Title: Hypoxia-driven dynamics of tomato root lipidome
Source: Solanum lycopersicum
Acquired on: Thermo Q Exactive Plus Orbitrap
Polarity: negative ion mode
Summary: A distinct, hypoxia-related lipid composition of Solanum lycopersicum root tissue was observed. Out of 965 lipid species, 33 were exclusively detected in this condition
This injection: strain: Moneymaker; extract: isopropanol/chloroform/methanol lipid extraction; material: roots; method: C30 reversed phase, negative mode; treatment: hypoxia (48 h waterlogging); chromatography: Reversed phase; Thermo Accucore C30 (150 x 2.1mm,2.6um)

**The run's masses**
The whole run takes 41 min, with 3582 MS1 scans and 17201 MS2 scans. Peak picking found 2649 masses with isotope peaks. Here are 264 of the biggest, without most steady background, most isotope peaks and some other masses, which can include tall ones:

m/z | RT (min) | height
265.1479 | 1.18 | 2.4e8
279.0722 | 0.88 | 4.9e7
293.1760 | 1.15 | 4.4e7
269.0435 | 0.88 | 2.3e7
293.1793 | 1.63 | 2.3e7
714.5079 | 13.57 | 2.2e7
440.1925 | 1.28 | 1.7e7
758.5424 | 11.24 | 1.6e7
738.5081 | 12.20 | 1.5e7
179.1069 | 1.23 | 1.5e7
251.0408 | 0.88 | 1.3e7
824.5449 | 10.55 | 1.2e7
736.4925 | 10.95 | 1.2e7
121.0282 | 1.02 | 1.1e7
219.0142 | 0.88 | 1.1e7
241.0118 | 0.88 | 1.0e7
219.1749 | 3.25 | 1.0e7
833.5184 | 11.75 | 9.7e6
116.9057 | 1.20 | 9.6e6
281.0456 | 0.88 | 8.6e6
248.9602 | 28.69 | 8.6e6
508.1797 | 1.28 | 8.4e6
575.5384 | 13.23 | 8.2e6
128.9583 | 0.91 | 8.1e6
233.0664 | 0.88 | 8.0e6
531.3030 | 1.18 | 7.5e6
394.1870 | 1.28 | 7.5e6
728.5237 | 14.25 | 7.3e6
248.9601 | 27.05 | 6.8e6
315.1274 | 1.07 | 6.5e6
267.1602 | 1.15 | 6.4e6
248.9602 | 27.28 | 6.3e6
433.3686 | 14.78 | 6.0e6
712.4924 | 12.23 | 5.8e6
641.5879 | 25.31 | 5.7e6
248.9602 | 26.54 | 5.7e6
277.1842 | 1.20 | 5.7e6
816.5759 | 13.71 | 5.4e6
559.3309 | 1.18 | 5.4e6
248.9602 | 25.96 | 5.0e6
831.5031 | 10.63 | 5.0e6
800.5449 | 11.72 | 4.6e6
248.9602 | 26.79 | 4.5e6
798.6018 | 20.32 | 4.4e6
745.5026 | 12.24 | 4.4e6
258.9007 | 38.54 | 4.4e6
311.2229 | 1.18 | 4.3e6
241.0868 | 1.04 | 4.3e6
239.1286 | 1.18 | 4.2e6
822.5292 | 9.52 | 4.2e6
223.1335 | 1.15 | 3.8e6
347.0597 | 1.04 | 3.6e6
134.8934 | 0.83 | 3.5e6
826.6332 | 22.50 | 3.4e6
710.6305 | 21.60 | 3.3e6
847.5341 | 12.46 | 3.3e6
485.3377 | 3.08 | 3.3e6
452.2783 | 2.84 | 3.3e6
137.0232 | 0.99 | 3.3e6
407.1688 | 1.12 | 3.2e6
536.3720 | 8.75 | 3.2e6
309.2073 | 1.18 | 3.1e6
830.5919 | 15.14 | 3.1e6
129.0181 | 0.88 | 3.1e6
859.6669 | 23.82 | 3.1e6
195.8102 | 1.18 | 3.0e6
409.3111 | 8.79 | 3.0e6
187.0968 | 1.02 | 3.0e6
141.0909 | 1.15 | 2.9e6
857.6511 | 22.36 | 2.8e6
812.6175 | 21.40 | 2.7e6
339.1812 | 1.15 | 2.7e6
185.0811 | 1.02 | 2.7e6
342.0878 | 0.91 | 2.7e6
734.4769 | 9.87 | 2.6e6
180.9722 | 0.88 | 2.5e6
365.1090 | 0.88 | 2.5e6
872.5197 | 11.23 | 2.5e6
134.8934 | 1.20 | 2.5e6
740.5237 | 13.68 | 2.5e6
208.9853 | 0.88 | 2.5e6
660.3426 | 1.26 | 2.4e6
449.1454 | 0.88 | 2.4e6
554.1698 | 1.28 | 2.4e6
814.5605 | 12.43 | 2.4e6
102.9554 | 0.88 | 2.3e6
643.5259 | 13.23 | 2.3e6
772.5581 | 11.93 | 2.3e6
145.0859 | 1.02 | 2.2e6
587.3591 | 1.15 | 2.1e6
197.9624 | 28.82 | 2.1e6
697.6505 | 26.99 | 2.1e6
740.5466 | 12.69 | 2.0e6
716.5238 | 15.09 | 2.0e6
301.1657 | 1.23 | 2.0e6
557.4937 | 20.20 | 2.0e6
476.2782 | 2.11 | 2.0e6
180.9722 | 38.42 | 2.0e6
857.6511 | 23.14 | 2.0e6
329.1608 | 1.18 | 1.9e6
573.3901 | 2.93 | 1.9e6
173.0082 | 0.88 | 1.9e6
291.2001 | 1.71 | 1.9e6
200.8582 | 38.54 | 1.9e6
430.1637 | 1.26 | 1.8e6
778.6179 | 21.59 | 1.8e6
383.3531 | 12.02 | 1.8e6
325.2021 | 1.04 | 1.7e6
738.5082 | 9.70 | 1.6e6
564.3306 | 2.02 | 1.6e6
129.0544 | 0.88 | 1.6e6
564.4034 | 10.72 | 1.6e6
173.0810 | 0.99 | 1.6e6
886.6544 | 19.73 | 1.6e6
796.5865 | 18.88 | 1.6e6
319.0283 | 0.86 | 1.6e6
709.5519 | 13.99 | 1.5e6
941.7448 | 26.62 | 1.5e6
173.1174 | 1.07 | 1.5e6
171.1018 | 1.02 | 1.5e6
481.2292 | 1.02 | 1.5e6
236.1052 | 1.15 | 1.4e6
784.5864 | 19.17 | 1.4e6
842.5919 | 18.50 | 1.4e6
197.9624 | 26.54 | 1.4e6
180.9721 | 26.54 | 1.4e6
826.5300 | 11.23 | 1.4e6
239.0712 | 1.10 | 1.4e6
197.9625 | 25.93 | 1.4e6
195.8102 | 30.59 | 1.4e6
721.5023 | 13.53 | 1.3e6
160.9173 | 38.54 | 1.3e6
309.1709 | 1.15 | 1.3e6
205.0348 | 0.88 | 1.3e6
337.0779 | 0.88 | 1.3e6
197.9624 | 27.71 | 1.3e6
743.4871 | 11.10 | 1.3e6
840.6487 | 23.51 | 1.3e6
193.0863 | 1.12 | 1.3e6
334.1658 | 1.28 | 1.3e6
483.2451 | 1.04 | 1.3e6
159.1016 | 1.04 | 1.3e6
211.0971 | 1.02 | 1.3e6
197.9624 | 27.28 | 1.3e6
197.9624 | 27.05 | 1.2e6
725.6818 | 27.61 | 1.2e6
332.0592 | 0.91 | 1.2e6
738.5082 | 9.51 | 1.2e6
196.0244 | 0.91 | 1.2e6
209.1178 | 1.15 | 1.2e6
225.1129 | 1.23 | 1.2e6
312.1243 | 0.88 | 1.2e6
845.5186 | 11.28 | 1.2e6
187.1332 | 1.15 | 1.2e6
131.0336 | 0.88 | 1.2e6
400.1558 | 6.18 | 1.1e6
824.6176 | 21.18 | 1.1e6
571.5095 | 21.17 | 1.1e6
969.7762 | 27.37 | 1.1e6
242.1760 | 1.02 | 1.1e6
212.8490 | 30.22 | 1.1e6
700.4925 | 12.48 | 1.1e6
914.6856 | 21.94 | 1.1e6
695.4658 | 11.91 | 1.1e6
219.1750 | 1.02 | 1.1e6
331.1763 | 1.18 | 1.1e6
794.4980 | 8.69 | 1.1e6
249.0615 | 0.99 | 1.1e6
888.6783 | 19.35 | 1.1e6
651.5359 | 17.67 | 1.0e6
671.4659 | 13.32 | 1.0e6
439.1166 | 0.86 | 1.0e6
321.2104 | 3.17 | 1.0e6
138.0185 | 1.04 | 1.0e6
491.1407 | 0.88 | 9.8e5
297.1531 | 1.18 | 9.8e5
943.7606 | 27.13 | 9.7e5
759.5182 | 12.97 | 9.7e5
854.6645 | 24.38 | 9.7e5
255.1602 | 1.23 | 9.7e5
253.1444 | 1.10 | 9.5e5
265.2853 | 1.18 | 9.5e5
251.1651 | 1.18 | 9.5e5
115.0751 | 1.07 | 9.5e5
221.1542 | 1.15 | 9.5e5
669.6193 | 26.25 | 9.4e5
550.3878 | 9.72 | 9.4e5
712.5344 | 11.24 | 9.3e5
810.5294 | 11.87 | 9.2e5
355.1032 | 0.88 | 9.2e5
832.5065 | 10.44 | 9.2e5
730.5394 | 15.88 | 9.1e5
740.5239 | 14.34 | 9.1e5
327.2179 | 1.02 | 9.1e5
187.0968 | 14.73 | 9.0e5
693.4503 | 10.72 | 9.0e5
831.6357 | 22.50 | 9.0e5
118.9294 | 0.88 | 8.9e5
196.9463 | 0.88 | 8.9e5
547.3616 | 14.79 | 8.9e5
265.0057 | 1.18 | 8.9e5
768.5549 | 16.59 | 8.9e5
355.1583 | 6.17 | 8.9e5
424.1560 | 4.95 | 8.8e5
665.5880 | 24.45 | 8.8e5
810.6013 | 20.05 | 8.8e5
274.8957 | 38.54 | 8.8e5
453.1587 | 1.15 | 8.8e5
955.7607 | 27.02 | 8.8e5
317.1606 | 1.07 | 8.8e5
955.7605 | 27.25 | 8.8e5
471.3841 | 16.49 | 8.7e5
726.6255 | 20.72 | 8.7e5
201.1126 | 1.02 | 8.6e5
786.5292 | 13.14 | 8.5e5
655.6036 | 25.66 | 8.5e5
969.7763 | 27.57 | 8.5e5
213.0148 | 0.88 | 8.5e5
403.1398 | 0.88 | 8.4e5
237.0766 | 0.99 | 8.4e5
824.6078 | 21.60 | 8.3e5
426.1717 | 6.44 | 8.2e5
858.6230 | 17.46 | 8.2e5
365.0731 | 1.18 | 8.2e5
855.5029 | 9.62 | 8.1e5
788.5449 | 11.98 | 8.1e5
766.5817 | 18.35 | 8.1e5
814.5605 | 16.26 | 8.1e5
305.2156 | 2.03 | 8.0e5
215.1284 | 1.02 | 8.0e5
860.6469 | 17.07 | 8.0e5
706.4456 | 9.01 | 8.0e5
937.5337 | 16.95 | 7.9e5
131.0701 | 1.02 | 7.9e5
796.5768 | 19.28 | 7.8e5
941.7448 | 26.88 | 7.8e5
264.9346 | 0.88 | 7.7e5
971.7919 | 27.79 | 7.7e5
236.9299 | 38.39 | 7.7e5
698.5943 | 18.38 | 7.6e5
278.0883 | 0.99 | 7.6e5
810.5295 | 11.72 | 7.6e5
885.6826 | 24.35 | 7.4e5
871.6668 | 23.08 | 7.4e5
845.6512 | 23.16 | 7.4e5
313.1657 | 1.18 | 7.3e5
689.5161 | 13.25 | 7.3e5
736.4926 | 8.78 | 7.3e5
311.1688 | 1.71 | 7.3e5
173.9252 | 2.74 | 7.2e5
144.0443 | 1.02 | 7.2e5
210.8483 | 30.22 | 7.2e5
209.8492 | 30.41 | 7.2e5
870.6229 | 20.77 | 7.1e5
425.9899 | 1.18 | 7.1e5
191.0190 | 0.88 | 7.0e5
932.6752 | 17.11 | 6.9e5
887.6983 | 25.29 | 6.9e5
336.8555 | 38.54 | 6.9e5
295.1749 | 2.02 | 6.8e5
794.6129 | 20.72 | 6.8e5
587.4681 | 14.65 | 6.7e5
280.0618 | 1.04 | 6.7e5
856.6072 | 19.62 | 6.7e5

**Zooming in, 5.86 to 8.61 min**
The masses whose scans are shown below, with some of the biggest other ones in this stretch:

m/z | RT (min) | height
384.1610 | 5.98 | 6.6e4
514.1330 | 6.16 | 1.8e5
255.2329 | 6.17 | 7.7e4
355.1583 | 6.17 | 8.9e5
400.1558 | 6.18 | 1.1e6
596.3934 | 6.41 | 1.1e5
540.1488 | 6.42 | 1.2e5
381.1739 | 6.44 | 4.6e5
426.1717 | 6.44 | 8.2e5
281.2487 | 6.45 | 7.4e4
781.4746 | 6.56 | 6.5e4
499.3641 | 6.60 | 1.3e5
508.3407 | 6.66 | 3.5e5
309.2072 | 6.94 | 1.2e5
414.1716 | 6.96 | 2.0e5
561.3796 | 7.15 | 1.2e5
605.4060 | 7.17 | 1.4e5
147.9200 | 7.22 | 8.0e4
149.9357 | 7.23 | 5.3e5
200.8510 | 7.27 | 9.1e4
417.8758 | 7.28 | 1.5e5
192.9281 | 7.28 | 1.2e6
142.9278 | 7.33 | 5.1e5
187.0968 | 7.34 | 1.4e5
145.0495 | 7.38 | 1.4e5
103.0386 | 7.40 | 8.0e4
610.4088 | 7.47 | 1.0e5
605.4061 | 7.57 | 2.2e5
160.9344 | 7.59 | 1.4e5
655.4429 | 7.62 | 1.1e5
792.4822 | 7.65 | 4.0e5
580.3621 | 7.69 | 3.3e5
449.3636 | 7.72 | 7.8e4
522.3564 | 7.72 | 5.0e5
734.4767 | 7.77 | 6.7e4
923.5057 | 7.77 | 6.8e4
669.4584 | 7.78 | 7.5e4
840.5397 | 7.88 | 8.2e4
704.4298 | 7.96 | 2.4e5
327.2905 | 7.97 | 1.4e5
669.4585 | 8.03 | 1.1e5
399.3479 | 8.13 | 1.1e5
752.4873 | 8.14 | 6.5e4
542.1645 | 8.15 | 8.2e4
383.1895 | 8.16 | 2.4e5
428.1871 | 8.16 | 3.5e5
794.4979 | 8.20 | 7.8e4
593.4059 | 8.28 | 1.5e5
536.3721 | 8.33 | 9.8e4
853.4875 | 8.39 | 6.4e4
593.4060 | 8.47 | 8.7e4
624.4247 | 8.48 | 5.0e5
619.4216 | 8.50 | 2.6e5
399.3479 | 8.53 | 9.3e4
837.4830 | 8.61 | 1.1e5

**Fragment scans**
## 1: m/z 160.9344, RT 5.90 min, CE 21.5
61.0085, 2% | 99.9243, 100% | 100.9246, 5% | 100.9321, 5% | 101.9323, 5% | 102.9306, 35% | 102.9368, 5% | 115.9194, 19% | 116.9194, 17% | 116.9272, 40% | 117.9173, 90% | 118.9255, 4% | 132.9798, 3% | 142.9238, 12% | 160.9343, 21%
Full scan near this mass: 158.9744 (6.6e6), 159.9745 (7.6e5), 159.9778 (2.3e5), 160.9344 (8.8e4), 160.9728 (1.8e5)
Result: Likely inorganic or metal-containing ion. Estimated probability 0.80. The spectrum may be mixed.

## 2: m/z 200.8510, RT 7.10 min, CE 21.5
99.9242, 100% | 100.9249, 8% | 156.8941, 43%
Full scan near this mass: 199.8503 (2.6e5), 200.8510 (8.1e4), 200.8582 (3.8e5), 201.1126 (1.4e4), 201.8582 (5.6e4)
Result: Likely inorganic or metal-containing ion. This scan alone may not settle the call. Estimated probability 0.78. The spectrum may be mixed.

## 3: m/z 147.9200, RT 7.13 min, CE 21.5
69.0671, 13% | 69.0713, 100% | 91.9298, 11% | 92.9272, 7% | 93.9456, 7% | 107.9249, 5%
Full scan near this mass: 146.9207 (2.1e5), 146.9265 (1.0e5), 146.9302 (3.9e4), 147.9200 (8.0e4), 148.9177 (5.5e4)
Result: Likely inorganic or metal-containing ion. Estimated probability 0.80.

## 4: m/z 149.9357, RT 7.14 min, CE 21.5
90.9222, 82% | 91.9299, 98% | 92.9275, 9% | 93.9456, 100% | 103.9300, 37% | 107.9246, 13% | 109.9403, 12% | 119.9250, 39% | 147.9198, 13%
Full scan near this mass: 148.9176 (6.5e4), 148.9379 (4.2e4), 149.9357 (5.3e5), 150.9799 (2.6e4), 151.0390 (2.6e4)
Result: Likely inorganic or metal-containing ion. Estimated probability 0.80.

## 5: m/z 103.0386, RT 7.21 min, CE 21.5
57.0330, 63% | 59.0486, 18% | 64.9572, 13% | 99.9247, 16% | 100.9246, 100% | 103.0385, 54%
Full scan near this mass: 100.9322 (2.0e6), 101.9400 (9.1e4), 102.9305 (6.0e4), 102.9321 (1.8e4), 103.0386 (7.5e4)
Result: Mass differences fit CH2O2 to 57.0330. The spectrum may be mixed.

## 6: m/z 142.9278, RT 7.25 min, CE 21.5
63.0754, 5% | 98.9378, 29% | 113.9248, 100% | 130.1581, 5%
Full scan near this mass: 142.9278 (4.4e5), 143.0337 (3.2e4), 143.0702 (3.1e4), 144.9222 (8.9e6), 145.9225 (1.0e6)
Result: Likely inorganic or metal-containing ion. This scan alone may not settle the call. Estimated probability 0.78.

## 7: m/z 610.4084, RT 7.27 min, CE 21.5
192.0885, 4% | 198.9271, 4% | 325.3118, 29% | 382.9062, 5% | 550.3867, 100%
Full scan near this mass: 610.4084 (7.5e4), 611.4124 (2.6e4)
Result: Lipid: LPC 21:0 (C29H60NO7P, [M+HCOO]-). The spectrum gives chain length, not branching or attachment site.
Annotated peaks:
  192.0885 = C7H14NO5-
  325.3118 = C21H41O2-
  550.3867 = C28H57NO7P- loss of C2H4O2

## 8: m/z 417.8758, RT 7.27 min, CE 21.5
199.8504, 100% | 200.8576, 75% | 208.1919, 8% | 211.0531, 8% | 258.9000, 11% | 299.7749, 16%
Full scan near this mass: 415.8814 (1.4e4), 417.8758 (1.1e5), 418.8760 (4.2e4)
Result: Likely inorganic or metal-containing ion. Estimated probability 0.80.

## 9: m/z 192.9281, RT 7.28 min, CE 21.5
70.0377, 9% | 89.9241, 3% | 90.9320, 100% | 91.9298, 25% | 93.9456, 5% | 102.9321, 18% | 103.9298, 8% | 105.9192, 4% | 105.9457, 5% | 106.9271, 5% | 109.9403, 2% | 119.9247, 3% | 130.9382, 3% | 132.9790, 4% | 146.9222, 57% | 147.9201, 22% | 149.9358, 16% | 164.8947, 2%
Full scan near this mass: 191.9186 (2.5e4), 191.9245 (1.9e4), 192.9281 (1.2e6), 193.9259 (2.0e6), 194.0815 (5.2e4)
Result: Likely inorganic or metal-containing ion. Estimated probability 0.80.

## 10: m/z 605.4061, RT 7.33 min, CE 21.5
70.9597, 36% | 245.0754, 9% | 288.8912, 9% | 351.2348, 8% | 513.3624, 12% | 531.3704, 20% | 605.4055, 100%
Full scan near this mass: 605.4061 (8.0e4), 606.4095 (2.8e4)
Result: Ion formula probably C35H57O8-.

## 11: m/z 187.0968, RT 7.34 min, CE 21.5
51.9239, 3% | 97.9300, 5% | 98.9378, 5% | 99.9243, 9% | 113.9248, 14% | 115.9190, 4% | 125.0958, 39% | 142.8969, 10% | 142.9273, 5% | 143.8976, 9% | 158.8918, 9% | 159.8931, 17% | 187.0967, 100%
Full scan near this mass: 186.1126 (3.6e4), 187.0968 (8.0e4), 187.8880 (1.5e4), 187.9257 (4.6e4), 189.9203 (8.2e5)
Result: Likely inorganic or metal-containing ion. This scan alone may not settle the call. Estimated probability 0.78.

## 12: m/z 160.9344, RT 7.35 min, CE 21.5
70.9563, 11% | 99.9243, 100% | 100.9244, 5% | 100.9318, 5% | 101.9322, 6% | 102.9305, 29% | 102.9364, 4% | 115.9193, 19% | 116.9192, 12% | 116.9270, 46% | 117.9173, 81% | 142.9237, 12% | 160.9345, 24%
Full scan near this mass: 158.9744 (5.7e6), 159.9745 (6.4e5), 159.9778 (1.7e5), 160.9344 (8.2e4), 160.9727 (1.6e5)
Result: Likely inorganic or metal-containing ion. Estimated probability 0.80. The spectrum may be mixed.

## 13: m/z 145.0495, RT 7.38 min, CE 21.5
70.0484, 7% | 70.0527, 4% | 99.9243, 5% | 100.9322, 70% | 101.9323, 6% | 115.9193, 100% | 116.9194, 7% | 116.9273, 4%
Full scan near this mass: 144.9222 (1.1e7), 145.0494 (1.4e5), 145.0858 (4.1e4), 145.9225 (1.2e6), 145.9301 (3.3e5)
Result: Likely inorganic or metal-containing ion. Estimated probability 0.80. The spectrum may be mixed.

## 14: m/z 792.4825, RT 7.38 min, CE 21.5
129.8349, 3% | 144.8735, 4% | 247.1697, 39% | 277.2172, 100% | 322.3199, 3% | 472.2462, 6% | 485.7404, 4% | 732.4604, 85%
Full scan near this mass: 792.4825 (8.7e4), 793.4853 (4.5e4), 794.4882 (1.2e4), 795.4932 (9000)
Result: [M+HCOO]- of PC 16:4_18:3, C42H70NO8P (rule-based lipid annotation).
Annotated peaks:
  247.1697 = C16H23O2-
  277.2172 = C18H29O2-
  472.2462 = C23H39NO7P-
  732.4604 = C41H67NO8P- loss of C2H4O2

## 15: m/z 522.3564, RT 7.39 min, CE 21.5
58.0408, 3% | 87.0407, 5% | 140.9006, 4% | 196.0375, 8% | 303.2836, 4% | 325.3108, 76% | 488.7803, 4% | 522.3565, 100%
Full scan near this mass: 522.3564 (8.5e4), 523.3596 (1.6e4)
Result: Lipid: LPE 21:0 (C26H54NO7P, [M-H]-).
Annotated peaks:
  196.0375 = C5H11NO5P-
  325.3108 = C21H41O2-
  522.3565 = precursor

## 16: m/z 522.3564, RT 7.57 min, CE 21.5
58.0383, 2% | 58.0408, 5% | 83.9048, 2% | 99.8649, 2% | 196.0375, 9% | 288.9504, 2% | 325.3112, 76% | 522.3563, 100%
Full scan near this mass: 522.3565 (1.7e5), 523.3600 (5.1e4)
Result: Level 3: LPE 21:0 | C26H54NO7P | [M-H]-.
Annotated peaks:
  196.0375 = C5H11NO5P-
  325.3112 = C21H41O2-
  522.3563 = precursor

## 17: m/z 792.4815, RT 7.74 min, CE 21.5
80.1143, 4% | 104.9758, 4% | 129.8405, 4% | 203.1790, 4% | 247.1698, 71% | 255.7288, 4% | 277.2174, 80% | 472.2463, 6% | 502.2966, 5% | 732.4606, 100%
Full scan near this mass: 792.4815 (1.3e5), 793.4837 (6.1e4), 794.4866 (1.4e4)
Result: phosphatidylcholine; PC 16:4_18:3; C42H70NO8P; [M+HCOO]-.
Annotated peaks:
  247.1698 = C16H23O2-
  277.2174 = C18H29O2-
  472.2463 = C23H39NO7P-
  732.4606 = C41H67NO8P- loss of C2H4O2

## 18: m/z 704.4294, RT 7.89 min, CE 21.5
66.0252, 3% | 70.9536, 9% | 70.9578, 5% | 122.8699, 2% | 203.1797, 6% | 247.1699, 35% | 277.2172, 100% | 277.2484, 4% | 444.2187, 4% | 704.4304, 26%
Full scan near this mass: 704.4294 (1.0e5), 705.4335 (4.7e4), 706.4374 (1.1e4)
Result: Lipid PE 34:7 (C39H64NO8P, [M-H]-); chains and positions are not fixed. Estimated probability 0.99.
Annotated peaks:
  203.1797 = C15H23-
  247.1699 = C16H23O2-
  277.2172 = C18H29O2-
  704.4304 = precursor

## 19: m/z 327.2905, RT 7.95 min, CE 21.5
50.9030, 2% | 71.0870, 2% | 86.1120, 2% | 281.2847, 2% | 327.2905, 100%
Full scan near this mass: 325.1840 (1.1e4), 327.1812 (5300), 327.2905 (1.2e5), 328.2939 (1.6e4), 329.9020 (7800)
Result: The ion is C20H39O3-. Estimated probability 0.98.
Annotated peaks:
  71.0870 = C5H11-
  281.2847 = C19H37O- loss of CH2O2
  327.2905 = precursor

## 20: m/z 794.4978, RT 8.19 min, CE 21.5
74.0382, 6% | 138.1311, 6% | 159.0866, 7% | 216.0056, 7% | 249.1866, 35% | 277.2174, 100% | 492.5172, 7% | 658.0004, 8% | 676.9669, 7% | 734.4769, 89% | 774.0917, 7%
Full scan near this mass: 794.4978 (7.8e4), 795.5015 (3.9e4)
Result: Level 3: PC 16:3_18:3 | C42H72NO8P | [M+HCOO]-.
Annotated peaks:
  216.0056 = C7H7NO5P-
  249.1866 = C16H25O2-
  277.2174 = C18H29O2-
  734.4769 = C41H69NO8P- loss of C2H4O2

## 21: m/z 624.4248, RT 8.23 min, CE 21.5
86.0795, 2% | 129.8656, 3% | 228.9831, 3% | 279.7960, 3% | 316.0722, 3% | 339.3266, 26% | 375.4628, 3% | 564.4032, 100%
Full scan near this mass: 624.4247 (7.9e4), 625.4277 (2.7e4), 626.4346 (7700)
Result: lysophosphatidylcholine; LPC 22:0; C30H62NO7P; [M+HCOO]-.
Annotated peaks:
  339.3266 = C22H43O2-
  564.4032 = C29H59NO7P- loss of C2H4O2

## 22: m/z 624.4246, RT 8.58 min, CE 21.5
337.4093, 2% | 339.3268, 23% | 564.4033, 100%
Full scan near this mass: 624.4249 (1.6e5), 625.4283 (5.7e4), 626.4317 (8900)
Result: [M+HCOO]- of LPC 22:0, C30H62NO7P (rule-based lipid annotation).
Annotated peaks:
  339.3268 = C22H43O2-
  564.4033 = C29H59NO7P- loss of C2H4O2

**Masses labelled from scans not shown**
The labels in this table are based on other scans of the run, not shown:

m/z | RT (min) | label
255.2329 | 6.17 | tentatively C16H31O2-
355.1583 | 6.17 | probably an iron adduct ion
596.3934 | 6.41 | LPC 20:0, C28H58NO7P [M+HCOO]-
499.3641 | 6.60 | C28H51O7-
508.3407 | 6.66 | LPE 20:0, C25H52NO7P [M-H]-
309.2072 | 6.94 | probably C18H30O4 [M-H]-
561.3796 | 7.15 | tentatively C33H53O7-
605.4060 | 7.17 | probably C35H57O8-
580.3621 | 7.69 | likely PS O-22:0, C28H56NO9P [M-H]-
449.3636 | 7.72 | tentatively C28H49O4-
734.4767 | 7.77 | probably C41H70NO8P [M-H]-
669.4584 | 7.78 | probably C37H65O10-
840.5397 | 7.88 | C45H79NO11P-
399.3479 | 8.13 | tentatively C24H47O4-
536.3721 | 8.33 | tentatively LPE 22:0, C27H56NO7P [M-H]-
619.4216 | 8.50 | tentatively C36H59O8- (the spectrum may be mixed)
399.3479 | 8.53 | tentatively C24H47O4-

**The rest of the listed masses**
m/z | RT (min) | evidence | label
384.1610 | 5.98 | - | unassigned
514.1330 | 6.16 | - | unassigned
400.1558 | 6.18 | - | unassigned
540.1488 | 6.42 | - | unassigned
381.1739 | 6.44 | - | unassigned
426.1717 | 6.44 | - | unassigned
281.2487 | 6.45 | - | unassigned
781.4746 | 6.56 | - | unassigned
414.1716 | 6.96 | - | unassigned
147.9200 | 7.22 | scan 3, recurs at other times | probably an inorganic or metal-containing ion (perhaps background, or a peak's tail)
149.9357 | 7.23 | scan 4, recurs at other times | probably an inorganic or metal-containing ion (perhaps background, or a peak's tail)
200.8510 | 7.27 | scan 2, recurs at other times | probably an inorganic or metal-containing ion (perhaps background, or a peak's tail)
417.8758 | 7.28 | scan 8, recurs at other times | probably an inorganic or metal-containing ion (perhaps background, or a peak's tail)
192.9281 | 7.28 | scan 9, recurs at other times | probably an inorganic or metal-containing ion (perhaps background, or a peak's tail)
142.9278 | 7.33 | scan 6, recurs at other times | probably an inorganic or metal-containing ion (perhaps background, or a peak's tail)
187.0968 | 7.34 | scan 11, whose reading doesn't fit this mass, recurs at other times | unassigned (perhaps background, or a peak's tail)
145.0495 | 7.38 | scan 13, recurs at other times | probably an inorganic or metal-containing ion (perhaps background, or a peak's tail)
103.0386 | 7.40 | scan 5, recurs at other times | unassigned (perhaps background, or a peak's tail)
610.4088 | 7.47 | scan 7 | LPC 21:0, C29H60NO7P [M+HCOO]-
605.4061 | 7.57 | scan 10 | tentatively C35H57O8-
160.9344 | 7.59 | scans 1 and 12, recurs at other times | probably an inorganic or metal-containing ion (perhaps background, or a peak's tail)
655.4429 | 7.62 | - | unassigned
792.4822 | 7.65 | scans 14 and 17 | PC 16:4_18:3, C42H70NO8P [M+HCOO]-
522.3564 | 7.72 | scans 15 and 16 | LPE 21:0, C26H54NO7P [M-H]-
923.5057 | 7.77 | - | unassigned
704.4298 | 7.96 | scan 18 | PE 34:7, C39H64NO8P [M-H]-
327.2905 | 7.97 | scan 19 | C20H39O3-
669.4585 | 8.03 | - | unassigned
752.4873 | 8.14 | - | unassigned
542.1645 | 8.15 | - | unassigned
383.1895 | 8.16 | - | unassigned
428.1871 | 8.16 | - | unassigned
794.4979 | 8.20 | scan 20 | PC 16:3_18:3, C42H72NO8P [M+HCOO]-
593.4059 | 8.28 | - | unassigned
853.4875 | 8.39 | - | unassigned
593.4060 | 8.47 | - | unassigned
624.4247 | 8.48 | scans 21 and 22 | LPC 22:0, C30H62NO7P [M+HCOO]-
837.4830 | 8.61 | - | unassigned